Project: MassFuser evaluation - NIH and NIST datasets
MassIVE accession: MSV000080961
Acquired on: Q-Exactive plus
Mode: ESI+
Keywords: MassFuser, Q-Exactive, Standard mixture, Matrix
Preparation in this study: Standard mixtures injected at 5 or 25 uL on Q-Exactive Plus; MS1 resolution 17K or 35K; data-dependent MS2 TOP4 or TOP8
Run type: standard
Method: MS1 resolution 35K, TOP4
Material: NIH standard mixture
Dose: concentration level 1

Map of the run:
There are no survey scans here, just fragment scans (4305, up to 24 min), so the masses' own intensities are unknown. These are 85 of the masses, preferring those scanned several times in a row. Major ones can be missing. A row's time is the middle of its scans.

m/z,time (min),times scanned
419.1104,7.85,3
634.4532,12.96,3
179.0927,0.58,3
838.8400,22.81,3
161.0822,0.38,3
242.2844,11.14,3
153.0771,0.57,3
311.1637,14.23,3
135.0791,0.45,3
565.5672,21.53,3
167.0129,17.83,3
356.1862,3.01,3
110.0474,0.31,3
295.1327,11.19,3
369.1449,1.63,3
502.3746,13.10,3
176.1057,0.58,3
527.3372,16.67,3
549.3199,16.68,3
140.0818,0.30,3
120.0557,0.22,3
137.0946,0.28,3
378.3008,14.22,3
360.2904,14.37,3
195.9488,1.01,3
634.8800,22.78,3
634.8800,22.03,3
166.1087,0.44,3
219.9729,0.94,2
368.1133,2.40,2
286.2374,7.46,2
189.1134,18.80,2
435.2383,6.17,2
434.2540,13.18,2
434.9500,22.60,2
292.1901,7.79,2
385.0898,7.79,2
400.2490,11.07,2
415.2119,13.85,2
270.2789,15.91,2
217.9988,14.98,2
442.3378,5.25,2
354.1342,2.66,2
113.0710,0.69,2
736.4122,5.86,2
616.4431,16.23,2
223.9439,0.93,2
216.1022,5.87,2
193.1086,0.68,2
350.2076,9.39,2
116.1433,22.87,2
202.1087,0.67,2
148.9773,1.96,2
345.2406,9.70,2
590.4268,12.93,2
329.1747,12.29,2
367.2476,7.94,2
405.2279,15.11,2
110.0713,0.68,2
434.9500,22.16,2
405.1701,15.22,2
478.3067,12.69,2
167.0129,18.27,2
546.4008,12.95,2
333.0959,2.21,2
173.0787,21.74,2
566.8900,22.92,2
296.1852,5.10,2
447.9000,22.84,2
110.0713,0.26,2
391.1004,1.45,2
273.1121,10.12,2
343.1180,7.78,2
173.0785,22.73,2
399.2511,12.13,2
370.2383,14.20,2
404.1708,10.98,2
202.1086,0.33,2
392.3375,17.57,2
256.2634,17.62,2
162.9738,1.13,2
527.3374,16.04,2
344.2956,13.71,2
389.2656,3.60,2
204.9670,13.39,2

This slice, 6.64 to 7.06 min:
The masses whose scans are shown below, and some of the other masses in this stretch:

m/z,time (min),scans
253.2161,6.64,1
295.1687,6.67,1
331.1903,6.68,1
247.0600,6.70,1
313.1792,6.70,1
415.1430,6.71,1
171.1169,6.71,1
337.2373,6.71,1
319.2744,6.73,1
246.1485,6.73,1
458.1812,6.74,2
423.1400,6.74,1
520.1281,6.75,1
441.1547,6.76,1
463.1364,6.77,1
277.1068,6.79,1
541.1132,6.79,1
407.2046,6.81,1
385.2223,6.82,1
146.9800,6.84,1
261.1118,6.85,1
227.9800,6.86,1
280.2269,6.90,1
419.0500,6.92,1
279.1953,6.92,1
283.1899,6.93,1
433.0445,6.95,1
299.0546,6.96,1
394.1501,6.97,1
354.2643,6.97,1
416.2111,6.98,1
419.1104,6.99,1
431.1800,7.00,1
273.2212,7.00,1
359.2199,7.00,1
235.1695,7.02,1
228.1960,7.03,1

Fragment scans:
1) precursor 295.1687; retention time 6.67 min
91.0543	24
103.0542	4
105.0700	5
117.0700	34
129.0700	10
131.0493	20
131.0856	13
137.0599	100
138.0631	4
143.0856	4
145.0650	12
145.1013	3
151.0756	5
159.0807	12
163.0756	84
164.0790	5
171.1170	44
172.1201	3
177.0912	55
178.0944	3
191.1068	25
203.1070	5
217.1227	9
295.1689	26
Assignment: Ion formula C20H23O2+; adduct and structure open. Possibly formed in the source. (p = 1.00).
Peak formulas, by exact mass:
- 91.0543: C7H7+
- 105.0700: C8H9+ (loss of C12H14O2)
- 117.0700: C9H9+ (loss of C11H14O2)
- 129.0700: C10H9+ (loss of C10H14O2)
- 131.0493: C9H7O+ (loss of C11H16O)
- 131.0856: C10H11+ (loss of C10H12O2)
- 137.0599: C8H9O2+ (loss of C12H14)
- 145.0650: C10H9O+ (loss of C10H14O)
- 151.0756: C9H11O2+ (loss of C11H12)
- 159.0807: C11H11O+ (loss of C9H12O)
- 163.0756: C10H11O2+ (loss of C10H12)
- 171.1170: C13H15+ (loss of C7H8O2)
- 177.0912: C11H13O2+ (loss of C9H10)
- 191.1068: C12H15O2+ (loss of C8H8)
- 203.1070: C13H15O2+ (loss of C7H8)
- 217.1227: C14H17O2+ (loss of C6H6)
- 295.1689: C20H23O2+ (precursor)

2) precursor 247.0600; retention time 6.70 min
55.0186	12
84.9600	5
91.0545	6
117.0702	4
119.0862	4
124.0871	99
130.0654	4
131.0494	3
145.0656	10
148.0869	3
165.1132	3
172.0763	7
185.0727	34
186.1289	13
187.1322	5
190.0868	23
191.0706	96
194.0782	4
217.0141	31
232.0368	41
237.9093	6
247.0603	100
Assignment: Tentative composition C13H11O5+. (p = 0.84).
Ranked candidates for C13H10O5 [M+H]+:
- 28% Isopimpinellin, COc1c2ccoc2c(OC)c2oc(=O)ccc12
- 13% 3,4-dimethoxyfuro[2,3-h]chromen-2-one, COc1c(OC)c2ccc3occc3c2oc1=O
- 8% 4,9-dimethoxyfuro[3,2-g]chromen-5-one, COc1c2occc2c(OC)c2c(=O)ccoc12
- 6% 5,6-dimethoxyfuro[2,3-h]chromen-2-one, COc1c(OC)c2occc2c2oc(=O)ccc12
- 6% 4,9-dimethoxyfuro[2,3-g]chromen-6-one, COc1c2ccc(=O)oc2c(OC)c2ccoc12
- 39% none of these
Peak formulas, by exact mass:
- 55.0186: C3H3O+ (loss of C10H8O4)
- 91.0545: C7H7+ (loss of C6H4O5)
- 145.0656: C10H9O+ (loss of C3H2O4)
- 191.0706: C11H11O3+ (loss of C2O2)
- 232.0368: C12H8O5+•
- 247.0603: C13H11O5+ (precursor)

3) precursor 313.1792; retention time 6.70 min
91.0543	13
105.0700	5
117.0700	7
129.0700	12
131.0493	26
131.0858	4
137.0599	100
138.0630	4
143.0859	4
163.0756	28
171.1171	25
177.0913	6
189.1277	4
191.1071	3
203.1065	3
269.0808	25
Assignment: Tentatively 1-(4-hydroxy-3-methoxyphenyl)-7-phenylheptane-3,5-diol, COc1cc(CCC(O)CC(O)CCc2ccccc2)ccc1O (C20H26O4, [M+H-H2O]+). (p = 0.68).
Ranked candidates:
- 68% 1-(4-hydroxy-3-methoxyphenyl)-7-phenylheptane-3,5-diol, COc1cc(CCC(O)CC(O)CCc2ccccc2)ccc1O as [M+H-H2O]+
- 10% Yakuchinone-A, COc1cc(CCC(=O)CCCCc2ccccc2)ccc1O as [M+H]+
- 4% 7-(4-hydroxy-3-methoxyphenyl)-1-phenylheptan-3-one, COc1cc(CCCCC(=O)CCc2ccccc2)ccc1O as [M+H]+
- 18% none of these
Peak formulas, by exact mass:
- 91.0543: C7H7+
- 105.0700: C8H9+
- 117.0700: C9H9+ (loss of C11H16O3)
- 129.0700: C10H9+ (loss of C10H16O3)
- 131.0493: C9H7O+ (loss of C11H18O2)
- 131.0858: C10H11+ (loss of C10H14O3)
- 137.0599: C8H9O2+ (loss of C12H16O)
- 163.0756: C10H11O2+ (loss of C10H14O)
- 171.1171: C13H15+ (loss of C7H10O3)
- 177.0913: C11H13O2+ (loss of C9H12O)

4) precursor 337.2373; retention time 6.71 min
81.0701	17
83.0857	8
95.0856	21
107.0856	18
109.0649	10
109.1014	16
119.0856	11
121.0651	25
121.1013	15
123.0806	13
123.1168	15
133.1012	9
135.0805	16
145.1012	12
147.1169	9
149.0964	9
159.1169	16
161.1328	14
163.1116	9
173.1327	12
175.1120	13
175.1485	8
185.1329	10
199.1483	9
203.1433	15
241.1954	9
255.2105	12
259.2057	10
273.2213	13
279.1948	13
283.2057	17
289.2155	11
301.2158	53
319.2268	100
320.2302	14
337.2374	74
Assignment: Ion C20H33O4+, likely [M+H]+ of C20H32O4; structure open. (p = 0.82).
Ranked candidates for C20H32O4 [M+H]+:
- 9% Prostaglandin A1, CCCCCC(O)C=CC1C=CC(=O)C1CCCCCCC(=O)O
- 7% CC1=CC(=O)CC2C1(C)CC(O)C(C)C2(C)CCC(C)CC(=O)O
- 7% CC(CCC1(C)C(C)CCC2(C)C(CO)=CC(=O)CC21)CC(=O)O (in silico)
- 77% none of these
Peak formulas, by exact mass:
- 81.0701: C6H9+
- 83.0857: C6H11+
- 95.0856: C7H11+
- 107.0856: C8H11+
- 109.0649: C7H9O+
- 109.1014: C8H13+
- 119.0856: C9H11+
- 121.0651: C8H9O+
- 121.1013: C9H13+
- 123.0806: C8H11O+
- 123.1168: C9H15+
- 133.1012: C10H13+
- 135.0805: C9H11O+
- 145.1012: C11H13+ (loss of C9H20O4)
- 147.1169: C11H15+ (loss of C9H18O4)
- 149.0964: C10H13O+ (loss of C10H20O3)
- 159.1169: C12H15+ (loss of C8H18O4)
- 161.1328: C12H17+ (loss of C8H16O4)
- 163.1116: C11H15O+ (loss of C9H18O3)
- 173.1327: C13H17+ (loss of C7H16O4)
- 175.1120: C12H15O+ (loss of C8H18O3)
- 175.1485: C13H19+ (loss of C7H14O4)
- 185.1329: C14H17+
- 203.1433: C14H19O+ (loss of C6H14O3)
- 241.1954: C18H25+
- 255.2105: C19H27+
- 259.2057: C18H27O+ (loss of C2H6O3)
- 273.2213: C19H29O+ (loss of CH2O2 + H2O)
- 279.1948: C17H27O3+ (loss of C3H6O)
- 283.2057: C20H27O+ (loss of 3 H2O)
- 289.2155: C19H29O2+ (loss of CH4O2)
- 301.2158: C20H29O2+ (loss of 2 H2O)
- 319.2268: C20H31O3+ (loss of H2O)
- 337.2374: C20H33O4+ (precursor)

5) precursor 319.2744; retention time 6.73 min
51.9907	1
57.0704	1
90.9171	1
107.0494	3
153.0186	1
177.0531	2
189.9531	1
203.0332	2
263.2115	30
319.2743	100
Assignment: Ion formula C20H35N2O+; adduct and structure open. (p = 0.96).
Peak formulas, by exact mass:
- 57.0704: C4H9+
- 107.0494: C7H7O+
- 263.2115: C16H27N2O+ (loss of C4H8)
- 319.2743: C20H35N2O+ (precursor)

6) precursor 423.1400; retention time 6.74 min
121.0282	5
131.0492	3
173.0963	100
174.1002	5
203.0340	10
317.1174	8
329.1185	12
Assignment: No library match. Ranked ion formulas (unconfirmed): C22H24NaO7+, score 0.09.

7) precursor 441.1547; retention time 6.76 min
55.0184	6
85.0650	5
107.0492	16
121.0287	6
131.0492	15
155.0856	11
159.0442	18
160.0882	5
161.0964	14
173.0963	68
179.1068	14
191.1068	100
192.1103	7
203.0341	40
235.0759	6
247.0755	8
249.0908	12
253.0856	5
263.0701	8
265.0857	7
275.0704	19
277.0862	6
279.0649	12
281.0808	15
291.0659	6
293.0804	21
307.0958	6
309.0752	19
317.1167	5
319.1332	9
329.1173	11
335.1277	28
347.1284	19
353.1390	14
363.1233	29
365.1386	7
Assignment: Probably not a sample metabolite as such: calcium adduct ion, CaC16H30N2O8Na+. (p = 0.59)

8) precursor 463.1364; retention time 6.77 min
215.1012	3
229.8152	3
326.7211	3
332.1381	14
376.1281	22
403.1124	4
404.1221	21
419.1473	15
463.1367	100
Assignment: Ion C24H24NaO8+, likely [M+Na]+ of C24H24O8; structure open. (p = 0.98).
Ranked candidates for C24H24O8 [M+Na]+:
- 7% Butyrolactone III, COC(=O)C1(Cc2ccc(O)c(CC3OC3(C)C)c2)OC(=O)C(O)=C1c1ccc(O)cc1
- 6% Butyrolactone V, COC(=O)C1(Cc2ccc3c(c2)CC(O)C(C)(C)O3)OC(=O)C(O)=C1c1ccc(O)cc1
- 4% COC(=O)C1(Cc2ccc3c(c2)OC(C(C)(C)O)C3)OC(=O)C(O)=C1c1ccc(O)cc1
- 83% none of these
Peak formulas, by exact mass:
- 332.1381: C20H21NaO3+•
- 376.1281: C21H21NaO5+•
- 404.1221: C22H21NaO6+•
- 419.1473: C23H24NaO6+ (loss of CO2)
- 463.1367: C24H24NaO8+ (precursor)

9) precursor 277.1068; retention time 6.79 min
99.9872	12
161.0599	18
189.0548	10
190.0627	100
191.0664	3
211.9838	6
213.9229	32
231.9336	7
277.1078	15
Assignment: Tentative composition C15H17O5+. (p = 0.77).
Ranked candidates for C15H16O5 [M+H]+:
- 13% ethyl 2-(2,3-dimethyl-4-oxochromen-6-yl)oxyacetate, CCOC(=O)COc1ccc2oc(C)c(C)c(=O)c2c1
- 4% CC(O)CC=CC1=CC2=CC(=O)C(C)(O)C(=O)C2=CO1
- 4% (2-ethoxy-4-methoxynaphthalen-1-yl) methyl carbonate, CCOc1cc(OC)c2ccccc2c1OC(=O)OC
- 3% (4-ethoxy-3-methoxynaphthalen-1-yl) methyl carbonate, CCOc1c(OC)cc(OC(=O)OC)c2ccccc12
- 3% ethyl 2-(3,4-dimethyl-2-oxochromen-7-yl)oxyacetate, CCOC(=O)COc1ccc2c(C)c(C)c(=O)oc2c1
- 73% none of these
Peak formulas, by exact mass:
- 161.0599: C10H9O2+ (loss of C5H8O3)
- 189.0548: C11H9O3+ (loss of C4H8O2)
- 190.0627: C11H10O3+•
- 277.1078: C15H17O5+ (precursor)

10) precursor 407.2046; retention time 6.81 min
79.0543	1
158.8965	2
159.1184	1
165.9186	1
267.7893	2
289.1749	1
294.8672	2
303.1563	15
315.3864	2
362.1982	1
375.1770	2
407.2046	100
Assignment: Tentative composition C20H32NaO7+. (p = 0.72).
Peak formulas, by exact mass:
- 79.0543: C6H7+
- 303.1563: C16H24NaO4+ (loss of C4H8O3)
- 375.1770: C19H28NaO6+ (loss of CH4O)
- 407.2046: C20H32NaO7+ (precursor)

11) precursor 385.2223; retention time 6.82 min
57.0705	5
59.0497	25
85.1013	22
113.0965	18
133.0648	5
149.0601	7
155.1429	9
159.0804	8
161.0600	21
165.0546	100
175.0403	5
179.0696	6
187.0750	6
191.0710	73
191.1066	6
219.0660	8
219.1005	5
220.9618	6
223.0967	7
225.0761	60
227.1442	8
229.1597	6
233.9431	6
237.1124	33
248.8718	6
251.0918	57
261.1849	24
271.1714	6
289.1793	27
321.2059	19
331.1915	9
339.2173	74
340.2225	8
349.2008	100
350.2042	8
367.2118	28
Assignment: Ion formula C20H33O7+; adduct and structure open. (p = 0.98).
Peak formulas, by exact mass:
- 57.0705: C4H9+
- 59.0497: C3H7O+
- 85.1013: C6H13+
- 113.0965: C7H13O+
- 133.0648: C9H9O+
- 149.0601: C9H9O2+
- 155.1429: C10H19O+
- 159.0804: C11H11O+
- 161.0600: C10H9O2+
- 165.0546: C9H9O3+
- 179.0696: C10H11O3+
- 187.0750: C12H11O2+
- 191.0710: C11H11O3+
- 191.1066: C12H15O2+ (loss of C8H18O5)
- 223.0967: C12H15O4+ (loss of C8H18O3)
- 225.0761: C11H13O5+ (loss of C9H20O2)
- 237.1124: C13H17O4+ (loss of C7H16O3)
- 261.1849: C17H25O2+ (loss of C3H8O5)
- 289.1793: C18H25O3+
- 321.2059: C19H29O4+ (loss of CH2O2 + H2O)
- 331.1915: C20H27O4+ (loss of 3 H2O)
- 339.2173: C19H31O5+ (loss of CH2O2)
- 349.2008: C20H29O5+ (loss of 2 H2O)
- 367.2118: C20H31O6+ (loss of H2O)

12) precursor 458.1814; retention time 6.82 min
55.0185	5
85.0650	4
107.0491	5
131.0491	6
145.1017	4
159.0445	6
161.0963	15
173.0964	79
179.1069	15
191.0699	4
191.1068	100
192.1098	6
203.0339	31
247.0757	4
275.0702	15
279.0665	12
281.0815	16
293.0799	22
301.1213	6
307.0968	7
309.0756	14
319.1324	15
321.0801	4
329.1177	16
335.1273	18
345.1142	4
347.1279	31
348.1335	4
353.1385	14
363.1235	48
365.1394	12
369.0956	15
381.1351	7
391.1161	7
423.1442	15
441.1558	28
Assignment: Elutes with scan 8, and the two masses fit one molecule, C24H24O8, as [M+Na]+ there and [M+NH4]+ here. Level 2: Butyrolactone III | C24H24O8 | [M+NH4]+ | C1(O)=C(c2ccc(O)cc2)C(Cc2ccc(O)c(CC3OC3(C)C)c2)(C(=O)OC)OC1=O.
Peak formulas, by exact mass:
- 55.0185: C3H3O+
- 85.0650: C5H9O+ (piece *CC1OC1(C)C)
- 107.0491: C7H7O+ hydroxybenzyl
- 131.0491: C9H7O+
- 145.1017: C11H13+
- 159.0445: C10H7O2+
- 161.0963: C11H13O+
- 173.0964: C12H13O+
- 179.1069: C11H15O2+ (piece *c1ccc(O)c(CC2OC2(C)C)c1)
- 191.0699: C11H11O3+
- 191.1068: C12H15O2+ (piece *Cc1ccc(O)c(CC2OC2(C)C)c1)
- 203.0339: C11H7O4+
- 247.0757: C17H11O2+
- 279.0665: C17H11O4+ (loss of C7H17NO4)
- 281.0815: C17H13O4+ (loss of C7H15NO4)
- 307.0968: C19H15O4+ (loss of C5H13NO4)
- 309.0756: C18H13O5+ (loss of C6H15NO3)
- 319.1324: C21H19O3+ (loss of C3H9NO5)
- 329.1177: C22H17O3+
- 335.1273: C21H19O4+ (loss of C3H9NO4)
- 347.1279: C22H19O4+
- 353.1385: C21H21O5+ (loss of C3H7NO3)
- 363.1235: C22H19O5+
- 365.1394: C22H21O5+ (loss of C2H7NO3)
- 381.1351: C22H21O6+ (loss of C2H7NO2)
- 423.1442: C24H23O7+ (loss of H2O + NH3)
- 441.1558: C24H25O8+ (loss of NH3)

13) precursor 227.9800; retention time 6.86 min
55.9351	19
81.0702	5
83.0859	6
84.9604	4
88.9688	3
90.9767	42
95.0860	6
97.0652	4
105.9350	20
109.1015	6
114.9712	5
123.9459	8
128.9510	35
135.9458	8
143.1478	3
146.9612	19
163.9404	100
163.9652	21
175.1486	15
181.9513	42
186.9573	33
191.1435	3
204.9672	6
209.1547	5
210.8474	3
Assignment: Likely inorganic or metal-containing ion. (p = 0.80)

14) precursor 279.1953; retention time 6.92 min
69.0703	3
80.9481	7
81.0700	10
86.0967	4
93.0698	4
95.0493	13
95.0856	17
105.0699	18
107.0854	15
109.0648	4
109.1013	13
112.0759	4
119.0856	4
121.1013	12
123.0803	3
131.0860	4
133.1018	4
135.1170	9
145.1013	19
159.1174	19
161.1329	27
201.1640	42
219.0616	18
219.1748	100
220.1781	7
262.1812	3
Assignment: Ion formula C17H27O3+; adduct and structure open. (p = 0.98).
Peak formulas, by exact mass:
- 81.0700: C6H9+ (loss of C11H18O3)
- 95.0493: C6H7O+ (loss of C11H20O2)
- 95.0856: C7H11+ (loss of C10H16O3)
- 105.0699: C8H9+ (loss of C9H18O3)
- 107.0854: C8H11+ (loss of C9H16O3)
- 109.1013: C8H13+ (loss of C9H14O3)
- 119.0856: C9H11+ (loss of C8H16O3)
- 121.1013: C9H13+ (loss of C8H14O3)
- 135.1170: C10H15+ (loss of C7H12O3)
- 145.1013: C11H13+ (loss of C6H14O3)
- 159.1174: C12H15+ (loss of C5H12O3)
- 161.1329: C12H17+ (loss of C5H10O3)
- 201.1640: C15H21+ (loss of C2H6O3)
- 219.1748: C15H23O+ (loss of C2H4O2)

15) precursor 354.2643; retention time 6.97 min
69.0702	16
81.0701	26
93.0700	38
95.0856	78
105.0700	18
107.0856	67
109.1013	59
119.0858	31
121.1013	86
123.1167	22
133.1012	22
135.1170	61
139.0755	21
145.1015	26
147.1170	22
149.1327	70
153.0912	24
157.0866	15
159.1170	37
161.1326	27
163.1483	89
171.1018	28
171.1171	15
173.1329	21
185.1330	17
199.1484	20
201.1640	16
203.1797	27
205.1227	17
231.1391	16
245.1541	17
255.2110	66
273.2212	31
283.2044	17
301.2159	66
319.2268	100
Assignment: Ion C20H36NO4+, likely [M+NH4]+ of C20H32O4; structure open. (p = 0.98).
Peak formulas, by exact mass:
- 69.0702: C5H9+
- 81.0701: C6H9+
- 93.0700: C7H9+
- 95.0856: C7H11+
- 105.0700: C8H9+
- 107.0856: C8H11+
- 109.1013: C8H13+
- 119.0858: C9H11+
- 121.1013: C9H13+
- 123.1167: C9H15+
- 133.1012: C10H13+
- 135.1170: C10H15+
- 139.0755: C8H11O2+
- 145.1015: C11H13+
- 147.1170: C11H15+
- 149.1327: C11H17+
- 153.0912: C9H13O2+
- 157.0866: C8H13O3+ (loss of C12H23NO)
- 159.1170: C12H15+
- 161.1326: C12H17+ (loss of C8H19NO4)
- 163.1483: C12H19+ (loss of C8H17NO4)
- 171.1018: C9H15O3+ (loss of C11H21NO)
- 171.1171: C13H15+
- 173.1329: C13H17+
- 185.1330: C14H17+
- 203.1797: C15H23+ (loss of C5H13NO4)
- 255.2110: C19H27+
- 273.2212: C19H29O+
- 301.2159: C20H29O2+ (loss of 2 H2O + NH3)
- 319.2268: C20H31O3+ (loss of H2O + NH3)

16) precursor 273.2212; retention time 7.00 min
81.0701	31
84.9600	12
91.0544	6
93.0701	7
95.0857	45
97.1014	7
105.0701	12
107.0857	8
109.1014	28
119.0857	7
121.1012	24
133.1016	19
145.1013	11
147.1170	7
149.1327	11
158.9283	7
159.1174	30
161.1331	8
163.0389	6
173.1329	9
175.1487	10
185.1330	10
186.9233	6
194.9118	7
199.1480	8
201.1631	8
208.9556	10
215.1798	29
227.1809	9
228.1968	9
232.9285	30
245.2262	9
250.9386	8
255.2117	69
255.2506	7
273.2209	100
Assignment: Ion formula C19H29O+; adduct and structure open. (p = 1.00).
Peak formulas, by exact mass:
- 81.0701: C6H9+ (loss of C13H20O)
- 91.0544: C7H7+ (loss of C12H22O)
- 93.0701: C7H9+ (loss of C12H20O)
- 95.0857: C7H11+ (loss of C12H18O)
- 97.1014: C7H13+ (loss of C12H16O)
- 105.0701: C8H9+ (loss of C11H20O)
- 107.0857: C8H11+ (loss of C11H18O)
- 109.1014: C8H13+ (loss of C11H16O)
- 119.0857: C9H11+ (loss of C10H18O)
- 121.1012: C9H13+ (loss of C10H16O)
- 133.1016: C10H13+ (loss of C9H16O)
- 145.1013: C11H13+ (loss of C8H16O)
- 147.1170: C11H15+ (loss of C8H14O)
- 149.1327: C11H17+ (loss of C8H12O)
- 159.1174: C12H15+ (loss of C7H14O)
- 161.1331: C12H17+ (loss of C7H12O)
- 173.1329: C13H17+ (loss of C6H12O)
- 175.1487: C13H19+ (loss of C6H10O)
- 185.1330: C14H17+ (loss of C5H12O)
- 199.1480: C15H19+ (loss of C4H10O)
- 201.1631: C15H21+ (loss of C4H8O)
- 215.1798: C16H23+ (loss of C3H6O)
- 245.2262: C18H29+ (loss of CO)
- 255.2117: C19H27+ (loss of H2O)
- 273.2209: C19H29O+ (precursor)

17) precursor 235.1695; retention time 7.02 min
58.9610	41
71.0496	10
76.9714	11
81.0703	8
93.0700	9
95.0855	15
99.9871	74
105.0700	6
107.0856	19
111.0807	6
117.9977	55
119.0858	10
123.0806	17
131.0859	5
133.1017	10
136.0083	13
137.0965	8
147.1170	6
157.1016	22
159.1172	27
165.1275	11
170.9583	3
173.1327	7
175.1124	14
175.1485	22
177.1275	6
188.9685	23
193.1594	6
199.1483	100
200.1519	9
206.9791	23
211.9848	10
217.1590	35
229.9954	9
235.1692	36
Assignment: Ion formula C15H23O2+; adduct and structure open. (p = 1.00).
Peak formulas, by exact mass:
- 71.0496: C4H7O+ (loss of C11H16O)
- 81.0703: C6H9+ (loss of C9H14O2)
- 93.0700: C7H9+ (loss of C8H14O2)
- 95.0855: C7H11+ (loss of C8H12O2)
- 105.0700: C8H9+ (loss of C7H14O2)
- 107.0856: C8H11+ (loss of C7H12O2)
- 111.0807: C7H11O+ (loss of C8H12O)
- 119.0858: C9H11+ (loss of C6H12O2)
- 123.0806: C8H11O+ (loss of C7H12O)
- 131.0859: C10H11+ (loss of C5H12O2)
- 133.1017: C10H13+ (loss of C5H10O2)
- 137.0965: C9H13O+ (loss of C6H10O)
- 147.1170: C11H15+ (loss of C4H8O2)
- 157.1016: C12H13+
- 159.1172: C12H15+ (loss of C3H8O2)
- 165.1275: C11H17O+ (loss of C4H6O)
- 173.1327: C13H17+ (loss of C2H6O2)
- 175.1124: C12H15O+ (loss of C3H8O)
- 175.1485: C13H19+ (loss of C2H4O2)
- 177.1275: C12H17O+ (loss of C3H6O)
- 193.1594: C13H21O+ (loss of C2H2O)
- 199.1483: C15H19+ (loss of 2 H2O)
- 217.1590: C15H21O+ (loss of H2O)
- 235.1692: C15H23O2+ (precursor)

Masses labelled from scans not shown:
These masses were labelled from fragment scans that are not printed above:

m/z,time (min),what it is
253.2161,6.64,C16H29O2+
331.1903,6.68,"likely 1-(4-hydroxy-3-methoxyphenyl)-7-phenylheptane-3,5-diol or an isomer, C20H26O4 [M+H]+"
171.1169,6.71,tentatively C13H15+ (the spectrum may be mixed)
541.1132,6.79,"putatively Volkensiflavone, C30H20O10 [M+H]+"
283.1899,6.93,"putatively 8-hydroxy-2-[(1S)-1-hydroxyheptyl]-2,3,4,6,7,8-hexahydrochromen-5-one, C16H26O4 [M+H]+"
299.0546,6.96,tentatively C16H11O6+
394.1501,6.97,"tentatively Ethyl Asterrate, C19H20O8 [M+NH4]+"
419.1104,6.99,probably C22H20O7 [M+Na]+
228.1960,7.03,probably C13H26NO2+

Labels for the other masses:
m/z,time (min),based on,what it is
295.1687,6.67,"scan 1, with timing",probably [M+H-2H2O]+ of the molecule that gives 331.1903 (C20H26O4)
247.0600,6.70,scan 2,tentatively C13H11O5+
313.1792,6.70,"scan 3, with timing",probably [M+H-H2O]+ of the molecule that gives 331.1903 (C20H26O4)
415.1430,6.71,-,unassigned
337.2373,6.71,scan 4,probably C20H32O4 [M+H]+
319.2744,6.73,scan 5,C20H35N2O+
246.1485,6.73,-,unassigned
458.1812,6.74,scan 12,"putatively Butyrolactone III, C24H24O8 [M+NH4]+"
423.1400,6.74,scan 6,unassigned
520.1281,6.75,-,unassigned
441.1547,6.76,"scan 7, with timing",probably [M+H]+ of the molecule that gives 458.1812 (putatively Butyrolactone III)
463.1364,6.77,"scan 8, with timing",probably [M+Na]+ of the molecule that gives 458.1812 (putatively Butyrolactone III)
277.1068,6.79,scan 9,tentatively C15H17O5+
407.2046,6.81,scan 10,tentatively C20H32NaO7+
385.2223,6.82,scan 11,C20H33O7+
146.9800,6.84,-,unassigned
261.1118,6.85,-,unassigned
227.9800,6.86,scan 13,probably an inorganic or metal-containing ion
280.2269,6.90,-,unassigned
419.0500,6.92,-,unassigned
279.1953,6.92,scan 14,C17H27O3+
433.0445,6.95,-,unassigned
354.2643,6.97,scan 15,probably C20H32O4 [M+NH4]+
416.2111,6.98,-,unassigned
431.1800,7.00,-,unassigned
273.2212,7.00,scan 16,C19H29O+
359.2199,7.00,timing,probably [M+Na]+ of the molecule that gives 354.2643 (C20H32O4)
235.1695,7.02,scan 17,C15H23O2+

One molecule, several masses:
- At 6.68 min, 3 masses probably come from one molecule, likely 1-(4-hydroxy-3-methoxyphenyl)-7-phenylheptane-3,5-diol or an isomer (C20H26O4): 331.1903 [M+H]+, 313.1792 [M+H-H2O]+ and 295.1687 [M+H-2H2O]+.
- At 6.74 min, 3 masses probably come from one molecule, putatively Butyrolactone III (C24H24O8): 458.1812 [M+NH4]+, 441.1547 [M+H]+ and 463.1364 [M+Na]+.
- At 6.97 min, 2 masses probably come from one molecule, C20H32O4: 354.2643 [M+NH4]+ and 359.2199 [M+Na]+.